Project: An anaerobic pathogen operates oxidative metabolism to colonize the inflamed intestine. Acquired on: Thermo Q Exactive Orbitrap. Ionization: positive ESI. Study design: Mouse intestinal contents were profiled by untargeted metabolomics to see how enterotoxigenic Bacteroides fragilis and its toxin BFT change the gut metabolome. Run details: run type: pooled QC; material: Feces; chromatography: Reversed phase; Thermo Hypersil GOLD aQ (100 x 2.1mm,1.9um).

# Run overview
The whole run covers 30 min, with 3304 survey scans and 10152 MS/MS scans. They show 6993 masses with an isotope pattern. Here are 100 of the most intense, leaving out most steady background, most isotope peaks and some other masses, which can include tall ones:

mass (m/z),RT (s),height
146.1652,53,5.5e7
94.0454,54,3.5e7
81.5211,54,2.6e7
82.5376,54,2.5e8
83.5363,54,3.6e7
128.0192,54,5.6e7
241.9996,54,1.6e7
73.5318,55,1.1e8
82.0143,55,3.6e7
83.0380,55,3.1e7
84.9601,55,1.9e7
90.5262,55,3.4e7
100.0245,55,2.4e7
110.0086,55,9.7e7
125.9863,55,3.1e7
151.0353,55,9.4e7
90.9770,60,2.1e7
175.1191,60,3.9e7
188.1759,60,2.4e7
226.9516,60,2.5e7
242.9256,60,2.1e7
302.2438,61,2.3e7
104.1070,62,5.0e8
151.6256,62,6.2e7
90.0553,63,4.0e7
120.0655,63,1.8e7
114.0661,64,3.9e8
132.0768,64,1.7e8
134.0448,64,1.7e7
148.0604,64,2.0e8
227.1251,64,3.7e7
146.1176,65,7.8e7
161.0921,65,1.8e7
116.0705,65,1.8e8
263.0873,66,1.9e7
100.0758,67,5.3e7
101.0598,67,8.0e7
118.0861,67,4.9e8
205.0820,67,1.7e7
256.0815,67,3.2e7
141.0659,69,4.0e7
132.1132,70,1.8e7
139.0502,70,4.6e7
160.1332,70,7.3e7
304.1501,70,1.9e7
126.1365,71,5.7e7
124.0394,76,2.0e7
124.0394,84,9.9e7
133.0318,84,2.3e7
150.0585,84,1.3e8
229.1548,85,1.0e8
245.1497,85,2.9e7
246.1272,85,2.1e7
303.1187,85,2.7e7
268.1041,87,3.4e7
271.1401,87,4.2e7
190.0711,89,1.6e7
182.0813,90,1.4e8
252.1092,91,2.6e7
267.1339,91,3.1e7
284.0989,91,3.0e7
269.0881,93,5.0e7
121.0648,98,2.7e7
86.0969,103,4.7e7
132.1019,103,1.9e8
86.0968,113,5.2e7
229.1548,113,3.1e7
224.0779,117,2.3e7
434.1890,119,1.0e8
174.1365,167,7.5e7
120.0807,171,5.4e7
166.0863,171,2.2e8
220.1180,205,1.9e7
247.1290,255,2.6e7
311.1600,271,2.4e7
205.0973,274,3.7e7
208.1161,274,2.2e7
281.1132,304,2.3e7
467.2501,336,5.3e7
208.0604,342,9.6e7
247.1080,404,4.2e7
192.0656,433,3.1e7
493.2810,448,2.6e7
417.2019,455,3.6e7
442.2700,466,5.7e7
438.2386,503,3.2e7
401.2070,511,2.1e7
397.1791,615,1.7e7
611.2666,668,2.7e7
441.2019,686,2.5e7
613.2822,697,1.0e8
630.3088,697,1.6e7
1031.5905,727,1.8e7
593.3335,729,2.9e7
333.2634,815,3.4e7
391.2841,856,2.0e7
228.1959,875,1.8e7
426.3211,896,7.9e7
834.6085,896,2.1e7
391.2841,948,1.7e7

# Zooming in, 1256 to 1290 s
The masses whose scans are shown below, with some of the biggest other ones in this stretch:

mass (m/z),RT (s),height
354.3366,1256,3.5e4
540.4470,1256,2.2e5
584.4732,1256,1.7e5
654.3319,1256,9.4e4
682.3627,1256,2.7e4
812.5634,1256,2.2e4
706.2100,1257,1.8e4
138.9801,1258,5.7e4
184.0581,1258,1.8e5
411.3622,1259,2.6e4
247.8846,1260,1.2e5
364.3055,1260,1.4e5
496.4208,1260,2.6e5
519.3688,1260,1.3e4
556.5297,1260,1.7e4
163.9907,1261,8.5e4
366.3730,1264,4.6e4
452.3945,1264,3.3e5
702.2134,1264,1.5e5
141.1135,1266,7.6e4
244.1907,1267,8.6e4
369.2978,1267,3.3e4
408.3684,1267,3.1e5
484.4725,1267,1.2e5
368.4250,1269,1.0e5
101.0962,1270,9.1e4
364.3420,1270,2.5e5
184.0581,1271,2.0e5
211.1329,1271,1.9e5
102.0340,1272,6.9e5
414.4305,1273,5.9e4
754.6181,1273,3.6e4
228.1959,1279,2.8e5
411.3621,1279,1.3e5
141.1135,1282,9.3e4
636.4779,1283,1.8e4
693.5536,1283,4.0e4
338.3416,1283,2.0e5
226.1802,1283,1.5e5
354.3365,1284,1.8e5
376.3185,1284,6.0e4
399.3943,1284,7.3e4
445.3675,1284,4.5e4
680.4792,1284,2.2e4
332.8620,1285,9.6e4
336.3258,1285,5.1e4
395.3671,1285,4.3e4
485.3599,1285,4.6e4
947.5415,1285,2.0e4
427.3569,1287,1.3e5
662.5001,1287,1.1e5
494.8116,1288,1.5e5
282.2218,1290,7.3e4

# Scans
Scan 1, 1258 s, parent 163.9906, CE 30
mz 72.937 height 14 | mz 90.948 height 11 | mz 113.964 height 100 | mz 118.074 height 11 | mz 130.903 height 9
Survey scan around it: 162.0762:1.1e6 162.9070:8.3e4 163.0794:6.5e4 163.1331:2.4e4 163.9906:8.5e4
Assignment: Reads as inorganic or metal-containing ion.

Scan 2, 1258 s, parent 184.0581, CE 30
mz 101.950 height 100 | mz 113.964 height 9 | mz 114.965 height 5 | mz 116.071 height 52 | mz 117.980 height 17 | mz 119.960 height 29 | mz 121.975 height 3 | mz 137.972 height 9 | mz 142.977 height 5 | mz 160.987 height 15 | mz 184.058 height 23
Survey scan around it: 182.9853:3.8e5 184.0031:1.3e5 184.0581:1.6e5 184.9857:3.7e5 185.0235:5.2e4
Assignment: Reads as inorganic or metal-containing ion.

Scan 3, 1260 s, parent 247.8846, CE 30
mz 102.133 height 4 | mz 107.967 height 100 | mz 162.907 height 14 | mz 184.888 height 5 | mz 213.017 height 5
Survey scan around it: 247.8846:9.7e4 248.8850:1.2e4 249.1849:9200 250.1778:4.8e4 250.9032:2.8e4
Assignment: Reads as inorganic or metal-containing ion. This scan alone may not settle the call.

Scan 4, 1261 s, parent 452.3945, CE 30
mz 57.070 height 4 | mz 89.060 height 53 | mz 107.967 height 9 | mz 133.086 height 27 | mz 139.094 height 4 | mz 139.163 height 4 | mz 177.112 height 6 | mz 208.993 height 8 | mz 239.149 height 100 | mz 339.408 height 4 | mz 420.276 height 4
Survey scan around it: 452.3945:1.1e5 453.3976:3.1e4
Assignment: Likely CCCCCCCCCCCCCCOCCOCCOCCOCCOCCO or a close isomer (C24H50O6, [M+NH4]+). Likely class: Organooxygen compounds.
Peaks:
  m/z 239.149 C10H23O6+
  m/z 57.070 C4H9+

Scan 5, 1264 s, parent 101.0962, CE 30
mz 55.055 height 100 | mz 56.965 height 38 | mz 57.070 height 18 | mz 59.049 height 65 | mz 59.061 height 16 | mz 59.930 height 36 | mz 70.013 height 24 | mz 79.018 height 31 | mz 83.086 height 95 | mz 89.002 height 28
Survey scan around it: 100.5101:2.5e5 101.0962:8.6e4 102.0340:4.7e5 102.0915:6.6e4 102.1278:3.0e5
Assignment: C6H13O+; most likely C6H12O as [M+H]+. No structure assigned. The spectrum may be mixed.
Peaks:
  m/z 83.086 C6H11+ (loss of H2O)
  m/z 59.049 C3H7O+ (loss of C3H6)
  m/z 57.070 C4H9+ (loss of C2H4O)
  m/z 55.055 C4H7+ (loss of C2H6O)
Ranked candidates for C6H12O [M+H]+:
  Methyl isobutyl ketone, CC(=O)CC(C)C, p=34%
  3-Hexen-1-ol, CCC=CCCO, p=3%
  Ethyl isopropyl ketone, CCC(=O)C(C)C, p=3%
  none of these, p=60%

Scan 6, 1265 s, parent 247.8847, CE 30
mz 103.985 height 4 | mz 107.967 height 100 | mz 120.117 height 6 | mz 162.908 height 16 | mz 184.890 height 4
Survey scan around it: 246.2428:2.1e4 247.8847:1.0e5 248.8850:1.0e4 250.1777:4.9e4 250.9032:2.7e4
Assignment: Reads as inorganic or metal-containing ion. This scan alone may not settle the call.

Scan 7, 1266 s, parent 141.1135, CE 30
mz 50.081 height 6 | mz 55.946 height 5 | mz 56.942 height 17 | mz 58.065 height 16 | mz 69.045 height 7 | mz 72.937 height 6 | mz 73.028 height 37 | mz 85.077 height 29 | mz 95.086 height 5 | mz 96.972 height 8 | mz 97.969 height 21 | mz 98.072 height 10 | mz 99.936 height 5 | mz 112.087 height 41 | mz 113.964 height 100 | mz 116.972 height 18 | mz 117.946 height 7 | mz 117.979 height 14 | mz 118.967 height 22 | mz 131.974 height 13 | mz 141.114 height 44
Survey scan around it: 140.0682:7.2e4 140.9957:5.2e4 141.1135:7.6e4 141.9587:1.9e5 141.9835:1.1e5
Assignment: The ion is C6H13N4+. Much of the strong signal is not assigned to this ion. The spectrum may be mixed.

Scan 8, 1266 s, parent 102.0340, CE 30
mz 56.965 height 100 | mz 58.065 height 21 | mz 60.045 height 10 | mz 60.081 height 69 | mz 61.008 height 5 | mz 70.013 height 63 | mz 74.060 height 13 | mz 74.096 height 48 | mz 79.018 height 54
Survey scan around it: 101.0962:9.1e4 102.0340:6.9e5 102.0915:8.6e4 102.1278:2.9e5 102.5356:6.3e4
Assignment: Unassigned.

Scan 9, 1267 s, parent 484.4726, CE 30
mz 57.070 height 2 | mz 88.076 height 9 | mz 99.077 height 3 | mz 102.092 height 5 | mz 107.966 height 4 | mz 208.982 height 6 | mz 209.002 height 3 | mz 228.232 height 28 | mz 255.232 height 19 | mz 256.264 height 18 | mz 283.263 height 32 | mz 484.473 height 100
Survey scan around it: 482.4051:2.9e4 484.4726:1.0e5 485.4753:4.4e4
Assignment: Tentative composition C30H62NO3+.
Peaks:
  m/z 484.473 C30H62NO3+ precursor
  m/z 283.263 C18H35O2+
  m/z 256.264 C16H34NO+
  m/z 255.232 C16H31O2+
  m/z 228.232 C14H30NO+
  m/z 102.092 C5H12NO+
  m/z 88.076 C4H10NO+
  m/z 57.070 C4H9+

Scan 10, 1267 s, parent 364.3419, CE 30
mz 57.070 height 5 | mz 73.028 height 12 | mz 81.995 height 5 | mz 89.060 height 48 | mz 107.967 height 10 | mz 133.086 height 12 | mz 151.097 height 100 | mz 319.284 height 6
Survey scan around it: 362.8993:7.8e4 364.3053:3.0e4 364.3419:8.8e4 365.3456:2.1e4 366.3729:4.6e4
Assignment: Tentatively 2-[2-(2-tetradecoxyethoxy)ethoxy]ethanol, CCCCCCCCCCCCCCOCCOCCOCCO or a related isomer (C20H42O4, [M+NH4]+). Likely class: Organooxygen compounds.
Peaks:
  m/z 319.284 C18H39O4+ (loss of C2H7N)
  m/z 151.097 C6H15O4+
  m/z 73.028 C3H5O2+
  m/z 57.070 C4H9+

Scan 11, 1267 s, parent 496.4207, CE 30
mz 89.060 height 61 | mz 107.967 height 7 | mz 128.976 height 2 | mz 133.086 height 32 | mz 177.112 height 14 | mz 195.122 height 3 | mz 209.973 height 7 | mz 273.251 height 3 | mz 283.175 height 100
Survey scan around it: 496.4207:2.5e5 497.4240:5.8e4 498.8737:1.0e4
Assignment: C26H58NO7+; most likely C26H54O7 as [M+NH4]+. No structure assigned. Likely class: Organooxygen compounds.
Peaks:
  m/z 283.175 C12H27O7+

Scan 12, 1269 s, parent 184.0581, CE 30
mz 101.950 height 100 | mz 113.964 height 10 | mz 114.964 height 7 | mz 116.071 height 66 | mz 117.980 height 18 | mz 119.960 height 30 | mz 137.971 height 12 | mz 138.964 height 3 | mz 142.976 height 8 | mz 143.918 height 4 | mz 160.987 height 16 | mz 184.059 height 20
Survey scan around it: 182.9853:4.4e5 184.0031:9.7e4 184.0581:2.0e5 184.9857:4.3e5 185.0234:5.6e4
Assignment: Reads as inorganic or metal-containing ion.

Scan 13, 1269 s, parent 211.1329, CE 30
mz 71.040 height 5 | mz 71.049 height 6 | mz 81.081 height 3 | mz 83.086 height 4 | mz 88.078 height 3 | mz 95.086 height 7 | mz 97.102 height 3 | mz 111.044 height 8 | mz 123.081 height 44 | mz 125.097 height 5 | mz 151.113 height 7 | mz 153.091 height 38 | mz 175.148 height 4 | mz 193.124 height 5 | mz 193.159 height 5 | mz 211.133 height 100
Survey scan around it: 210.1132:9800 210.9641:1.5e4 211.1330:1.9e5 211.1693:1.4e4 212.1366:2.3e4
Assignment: C12H19O3+; most likely C12H18O3 as [M+H]+. No structure assigned.
Peaks:
  m/z 211.133 C12H19O3+ precursor
  m/z 153.091 C9H13O2+ (loss of C3H6O)
  m/z 151.113 C10H15O+ (loss of C2H4O2)
  m/z 125.097 C8H13O+ (loss of C4H6O2)
  m/z 123.081 C8H11O+ (loss of C4H8O2)
  m/z 111.044 C6H7O2+ (loss of C6H12O)
  m/z 97.102 C7H13+ (loss of C5H6O3)
  m/z 95.086 C7H11+ (loss of C5H8O3)
  m/z 83.086 C6H11+ (loss of C6H8O3)
  m/z 71.049 C4H7O+ (loss of C8H12O2)

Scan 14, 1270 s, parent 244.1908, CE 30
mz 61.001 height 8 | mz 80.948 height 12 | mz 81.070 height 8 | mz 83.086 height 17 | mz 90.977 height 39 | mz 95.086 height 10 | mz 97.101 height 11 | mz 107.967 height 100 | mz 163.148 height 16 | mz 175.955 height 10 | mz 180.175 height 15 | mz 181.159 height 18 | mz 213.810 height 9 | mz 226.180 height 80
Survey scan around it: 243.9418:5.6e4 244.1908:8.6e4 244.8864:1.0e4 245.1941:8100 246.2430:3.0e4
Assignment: C13H26NO3+; most likely C13H25NO3 as [M+H]+. No structure assigned. Much of the strong signal is not assigned to this ion.

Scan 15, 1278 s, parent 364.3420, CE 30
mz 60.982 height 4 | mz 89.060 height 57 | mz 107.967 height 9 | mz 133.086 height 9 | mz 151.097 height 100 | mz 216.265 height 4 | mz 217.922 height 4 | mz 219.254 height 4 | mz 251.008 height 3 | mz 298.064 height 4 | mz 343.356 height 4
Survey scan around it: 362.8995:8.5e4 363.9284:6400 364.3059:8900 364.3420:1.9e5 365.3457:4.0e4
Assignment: C20H46NO4+; most likely C20H42O4 as [M+NH4]+. No structure assigned. Likely class: Organooxygen compounds.
Peaks:
  m/z 151.097 C6H15O4+
Ranked candidates for C20H42O4 [M+NH4]+:
  2-[2-(2-tetradecoxyethoxy)ethoxy]ethanol, CCCCCCCCCCCCCCOCCOCCOCCO, p=58%
  none of these, p=42%

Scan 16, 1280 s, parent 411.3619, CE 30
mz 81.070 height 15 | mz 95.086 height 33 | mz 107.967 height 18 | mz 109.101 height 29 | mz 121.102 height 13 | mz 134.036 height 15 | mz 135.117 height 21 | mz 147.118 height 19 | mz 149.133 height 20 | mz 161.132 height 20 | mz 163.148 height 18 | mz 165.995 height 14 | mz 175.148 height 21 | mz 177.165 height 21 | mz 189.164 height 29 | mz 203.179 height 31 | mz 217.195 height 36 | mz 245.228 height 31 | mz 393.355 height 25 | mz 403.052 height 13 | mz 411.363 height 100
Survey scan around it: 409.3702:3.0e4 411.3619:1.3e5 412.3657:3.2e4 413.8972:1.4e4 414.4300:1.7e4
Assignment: The ion is C29H47O+.
Peaks:
  m/z 411.363 C29H47O+ precursor
  m/z 217.195 C16H25+ (loss of C13H22O)
  m/z 203.179 C15H23+
  m/z 189.164 C14H21+
  m/z 177.165 C13H21+
  m/z 175.148 C13H19+
  m/z 163.148 C12H19+
  m/z 161.132 C12H17+
  m/z 149.133 C11H17+
  m/z 147.118 C11H15+
  m/z 135.117 C10H15+
  m/z 121.102 C9H13+
  m/z 109.101 C8H13+
  m/z 95.086 C7H11+
  m/z 81.070 C6H9+

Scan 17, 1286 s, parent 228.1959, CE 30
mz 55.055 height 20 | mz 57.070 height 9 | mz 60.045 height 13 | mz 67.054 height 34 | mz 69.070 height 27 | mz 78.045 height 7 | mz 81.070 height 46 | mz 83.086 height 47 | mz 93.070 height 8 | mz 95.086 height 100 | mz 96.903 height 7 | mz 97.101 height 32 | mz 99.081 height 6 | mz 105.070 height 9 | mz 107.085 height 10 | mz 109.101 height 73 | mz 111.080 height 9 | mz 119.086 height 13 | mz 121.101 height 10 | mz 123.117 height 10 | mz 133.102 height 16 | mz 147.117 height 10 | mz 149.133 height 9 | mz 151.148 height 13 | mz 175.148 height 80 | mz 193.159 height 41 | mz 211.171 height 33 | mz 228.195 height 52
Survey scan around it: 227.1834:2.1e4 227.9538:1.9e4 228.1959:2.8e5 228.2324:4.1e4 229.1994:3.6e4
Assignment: The ion is C13H26NO2+. Likely class: Fatty Acyls.
Peaks:
  m/z 228.195 C13H26NO2+ precursor
  m/z 193.159 C13H21O+ (loss of H2O + NH3)
  m/z 175.148 C13H19+ (loss of 2 H2O + NH3)
  m/z 151.148 C11H19+ (loss of C2H7NO2)
  m/z 149.133 C11H17+
  m/z 147.117 C11H15+
  m/z 133.102 C10H13+
  m/z 123.117 C9H15+ (loss of C4H11NO2)
  m/z 121.101 C9H13+
  m/z 119.086 C9H11+
  m/z 111.080 C7H11O+ (loss of C6H15NO)
  m/z 109.101 C8H13+ (loss of C5H13NO2)
  m/z 107.085 C8H11+
  m/z 105.070 C8H9+
  m/z 99.081 C6H11O+ (loss of C7H15NO)
  m/z 97.101 C7H13+ (loss of C6H13NO2)
  m/z 95.086 C7H11+ (loss of C6H15NO2)
  m/z 93.070 C7H9+
  m/z 83.086 C6H11+ (loss of C7H15NO2)
  m/z 81.070 C6H9+ (loss of C7H17NO2)
  m/z 69.070 C5H9+ (loss of C8H17NO2)
  m/z 67.054 C5H7+ (loss of C8H19NO2)
  m/z 60.045 C2H6NO+ (loss of C11H20O)
  m/z 57.070 C4H9+ (loss of C9H17NO2)
  m/z 55.055 C4H7+ (loss of C9H19NO2)

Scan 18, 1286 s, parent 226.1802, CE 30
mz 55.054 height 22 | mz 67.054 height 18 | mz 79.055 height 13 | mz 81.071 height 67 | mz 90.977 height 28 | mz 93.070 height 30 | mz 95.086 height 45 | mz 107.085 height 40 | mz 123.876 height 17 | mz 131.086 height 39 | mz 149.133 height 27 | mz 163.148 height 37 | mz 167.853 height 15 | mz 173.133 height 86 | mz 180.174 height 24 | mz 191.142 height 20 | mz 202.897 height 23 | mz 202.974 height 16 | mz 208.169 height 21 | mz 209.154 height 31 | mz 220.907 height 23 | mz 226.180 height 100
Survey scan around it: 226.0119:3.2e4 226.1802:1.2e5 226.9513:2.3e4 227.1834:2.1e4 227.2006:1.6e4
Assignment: The ion is C13H24NO2+.
Peaks:
  m/z 226.180 C13H24NO2+ precursor
  m/z 209.154 C13H21O2+ (loss of NH3)
  m/z 208.169 C13H22NO+ (loss of H2O)
  m/z 191.142 C13H19O+ (loss of H2O + NH3)
  m/z 180.174 C12H22N+ (loss of CH2O2)
  m/z 173.133 C13H17+ (loss of 2 H2O + NH3)
  m/z 163.148 C12H19+ (loss of CH5NO2)
  m/z 149.133 C11H17+ (loss of C2H7NO2)
  m/z 131.086 C10H11+
  m/z 107.085 C8H11+ (loss of C5H13NO2)
  m/z 95.086 C7H11+ (loss of C6H13NO2)
  m/z 93.070 C7H9+ (loss of C6H15NO2)
  m/z 81.071 C6H9+ (loss of C7H15NO2)
  m/z 79.055 C6H7+ (loss of C7H17NO2)
  m/z 67.054 C5H7+ (loss of C8H17NO2)
  m/z 55.054 C4H7+ (loss of C9H17NO2)

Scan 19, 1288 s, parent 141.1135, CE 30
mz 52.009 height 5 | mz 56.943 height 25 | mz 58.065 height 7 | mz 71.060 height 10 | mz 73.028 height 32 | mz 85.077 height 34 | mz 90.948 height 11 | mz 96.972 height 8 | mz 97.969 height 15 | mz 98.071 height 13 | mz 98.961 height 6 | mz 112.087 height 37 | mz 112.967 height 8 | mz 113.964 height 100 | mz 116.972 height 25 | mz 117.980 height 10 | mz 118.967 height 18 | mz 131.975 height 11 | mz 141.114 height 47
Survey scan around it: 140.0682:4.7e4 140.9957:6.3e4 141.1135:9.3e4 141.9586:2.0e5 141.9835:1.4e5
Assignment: The ion is C6H13N4+. Much of the strong signal is not assigned to this ion. The spectrum may be mixed.

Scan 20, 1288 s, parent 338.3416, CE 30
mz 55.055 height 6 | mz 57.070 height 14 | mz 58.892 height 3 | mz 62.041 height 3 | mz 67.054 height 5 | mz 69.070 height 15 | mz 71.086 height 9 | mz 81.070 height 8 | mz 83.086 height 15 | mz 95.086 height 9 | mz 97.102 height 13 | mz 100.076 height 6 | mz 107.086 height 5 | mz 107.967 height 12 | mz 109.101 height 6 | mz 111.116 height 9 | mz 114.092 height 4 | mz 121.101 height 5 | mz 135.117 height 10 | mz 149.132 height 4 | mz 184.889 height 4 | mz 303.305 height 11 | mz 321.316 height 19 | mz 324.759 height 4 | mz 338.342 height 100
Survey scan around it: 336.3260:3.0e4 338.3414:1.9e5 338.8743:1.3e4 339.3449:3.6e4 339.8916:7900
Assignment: C22H43NO, seen as [M+H]+: FA 22:1 amide. Compound class: fatty acid amide.
Peaks:
  m/z 338.342 C22H44NO+ precursor
  m/z 321.316 C22H41O+ (loss of NH3)
  m/z 303.305 C22H39+ (loss of H2O + NH3)
  m/z 149.132 C11H17+
  m/z 135.117 C10H15+
  m/z 121.101 C9H13+
  m/z 114.092 C6H12NO+
  m/z 111.116 C8H15+
  m/z 109.101 C8H13+
  m/z 107.086 C8H11+
  m/z 100.076 C5H10NO+
  m/z 97.102 C7H13+
  m/z 95.086 C7H11+
  m/z 83.086 C6H11+
  m/z 81.070 C6H9+
  m/z 71.086 C5H11+
  m/z 69.070 C5H9+
  m/z 57.070 C4H9+
  m/z 55.055 C4H7+

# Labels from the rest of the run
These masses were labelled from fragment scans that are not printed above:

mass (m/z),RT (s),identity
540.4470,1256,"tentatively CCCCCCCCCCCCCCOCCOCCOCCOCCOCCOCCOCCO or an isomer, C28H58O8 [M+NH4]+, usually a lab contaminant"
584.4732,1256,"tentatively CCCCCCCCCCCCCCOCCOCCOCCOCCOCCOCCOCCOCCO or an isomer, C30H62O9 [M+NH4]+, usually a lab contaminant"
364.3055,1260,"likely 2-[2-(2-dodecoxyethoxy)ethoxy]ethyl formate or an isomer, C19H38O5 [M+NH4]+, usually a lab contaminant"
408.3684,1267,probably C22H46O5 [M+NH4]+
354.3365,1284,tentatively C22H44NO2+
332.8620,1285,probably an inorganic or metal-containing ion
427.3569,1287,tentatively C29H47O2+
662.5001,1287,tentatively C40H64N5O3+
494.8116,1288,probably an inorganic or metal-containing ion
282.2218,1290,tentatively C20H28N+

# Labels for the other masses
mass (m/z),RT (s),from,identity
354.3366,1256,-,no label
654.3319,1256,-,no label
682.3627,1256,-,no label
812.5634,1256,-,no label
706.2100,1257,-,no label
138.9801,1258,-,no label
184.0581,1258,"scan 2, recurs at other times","probably an inorganic or metal-containing ion (perhaps background, or a peak's tail)"
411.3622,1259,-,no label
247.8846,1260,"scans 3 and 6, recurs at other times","probably an inorganic or metal-containing ion (perhaps background, or a peak's tail)"
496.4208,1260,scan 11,probably C26H54O7 [M+NH4]+
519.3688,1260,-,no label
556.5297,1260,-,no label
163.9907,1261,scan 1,probably an inorganic or metal-containing ion
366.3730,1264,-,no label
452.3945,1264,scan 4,"likely CCCCCCCCCCCCCCOCCOCCOCCOCCOCCO or an isomer, C24H50O6 [M+NH4]+, usually a lab contaminant"
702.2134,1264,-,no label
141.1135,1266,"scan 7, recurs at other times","probably C6H13N4+ (the spectrum may be mixed) (perhaps background, or a peak's tail)"
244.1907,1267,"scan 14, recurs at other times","probably C13H25NO3 [M+H]+ (the spectrum may be mixed) (perhaps background, or a peak's tail)"
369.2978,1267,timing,"probably [M+Na]+ of the molecule that gives 364.3420 (tentatively 2-[2-(2-tetradecoxyethoxy)ethoxy]ethanol or an isomer), usually a lab contaminant"
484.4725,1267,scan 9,tentatively C30H62NO3+
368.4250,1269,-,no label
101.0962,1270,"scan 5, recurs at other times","probably C6H12O [M+H]+ (the spectrum may be mixed) (perhaps background, or a peak's tail)"
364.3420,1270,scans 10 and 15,"tentatively 2-[2-(2-tetradecoxyethoxy)ethoxy]ethanol or an isomer, C20H42O4 [M+NH4]+, usually a lab contaminant"
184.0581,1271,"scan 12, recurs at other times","probably an inorganic or metal-containing ion (perhaps background, or a peak's tail)"
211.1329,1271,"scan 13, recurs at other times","probably C12H18O3 [M+H]+ (perhaps background, or a peak's tail)"
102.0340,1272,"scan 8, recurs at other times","no label (perhaps background, or a peak's tail)"
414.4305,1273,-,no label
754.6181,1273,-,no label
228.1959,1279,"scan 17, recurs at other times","C13H26NO2+ (perhaps background, or a peak's tail)"
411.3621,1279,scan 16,C29H47O+
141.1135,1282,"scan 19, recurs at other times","probably C6H13N4+ (the spectrum may be mixed) (perhaps background, or a peak's tail)"
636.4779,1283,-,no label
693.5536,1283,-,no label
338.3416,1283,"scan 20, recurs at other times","putatively FA 22:1 amide, C22H43NO [M+H]+, usually a lab contaminant (perhaps background, or a peak's tail)"
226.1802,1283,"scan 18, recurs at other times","C13H24NO2+ (perhaps background, or a peak's tail)"
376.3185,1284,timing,probably [M+Na]+ of the molecule that gives 354.3365 (tentatively C22H43NO2)
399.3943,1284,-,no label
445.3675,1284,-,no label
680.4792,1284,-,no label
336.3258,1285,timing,probably [M+H-H2O]+ of the molecule that gives 354.3365 (tentatively C22H43NO2)
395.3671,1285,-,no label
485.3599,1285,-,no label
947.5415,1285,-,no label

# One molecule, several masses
- At 1270 s, 2 masses probably come from one molecule, tentatively 2-[2-(2-tetradecoxyethoxy)ethoxy]ethanol or an isomer (C20H42O4), usually a lab contaminant: 364.3420 [M+NH4]+ and 369.2978 [M+Na]+.
- At 1284 s, 3 masses probably come from one molecule, C22H43NO2: 354.3365 [M+H]+, 376.3185 [M+Na]+ and 336.3258 [M+H-H2O]+.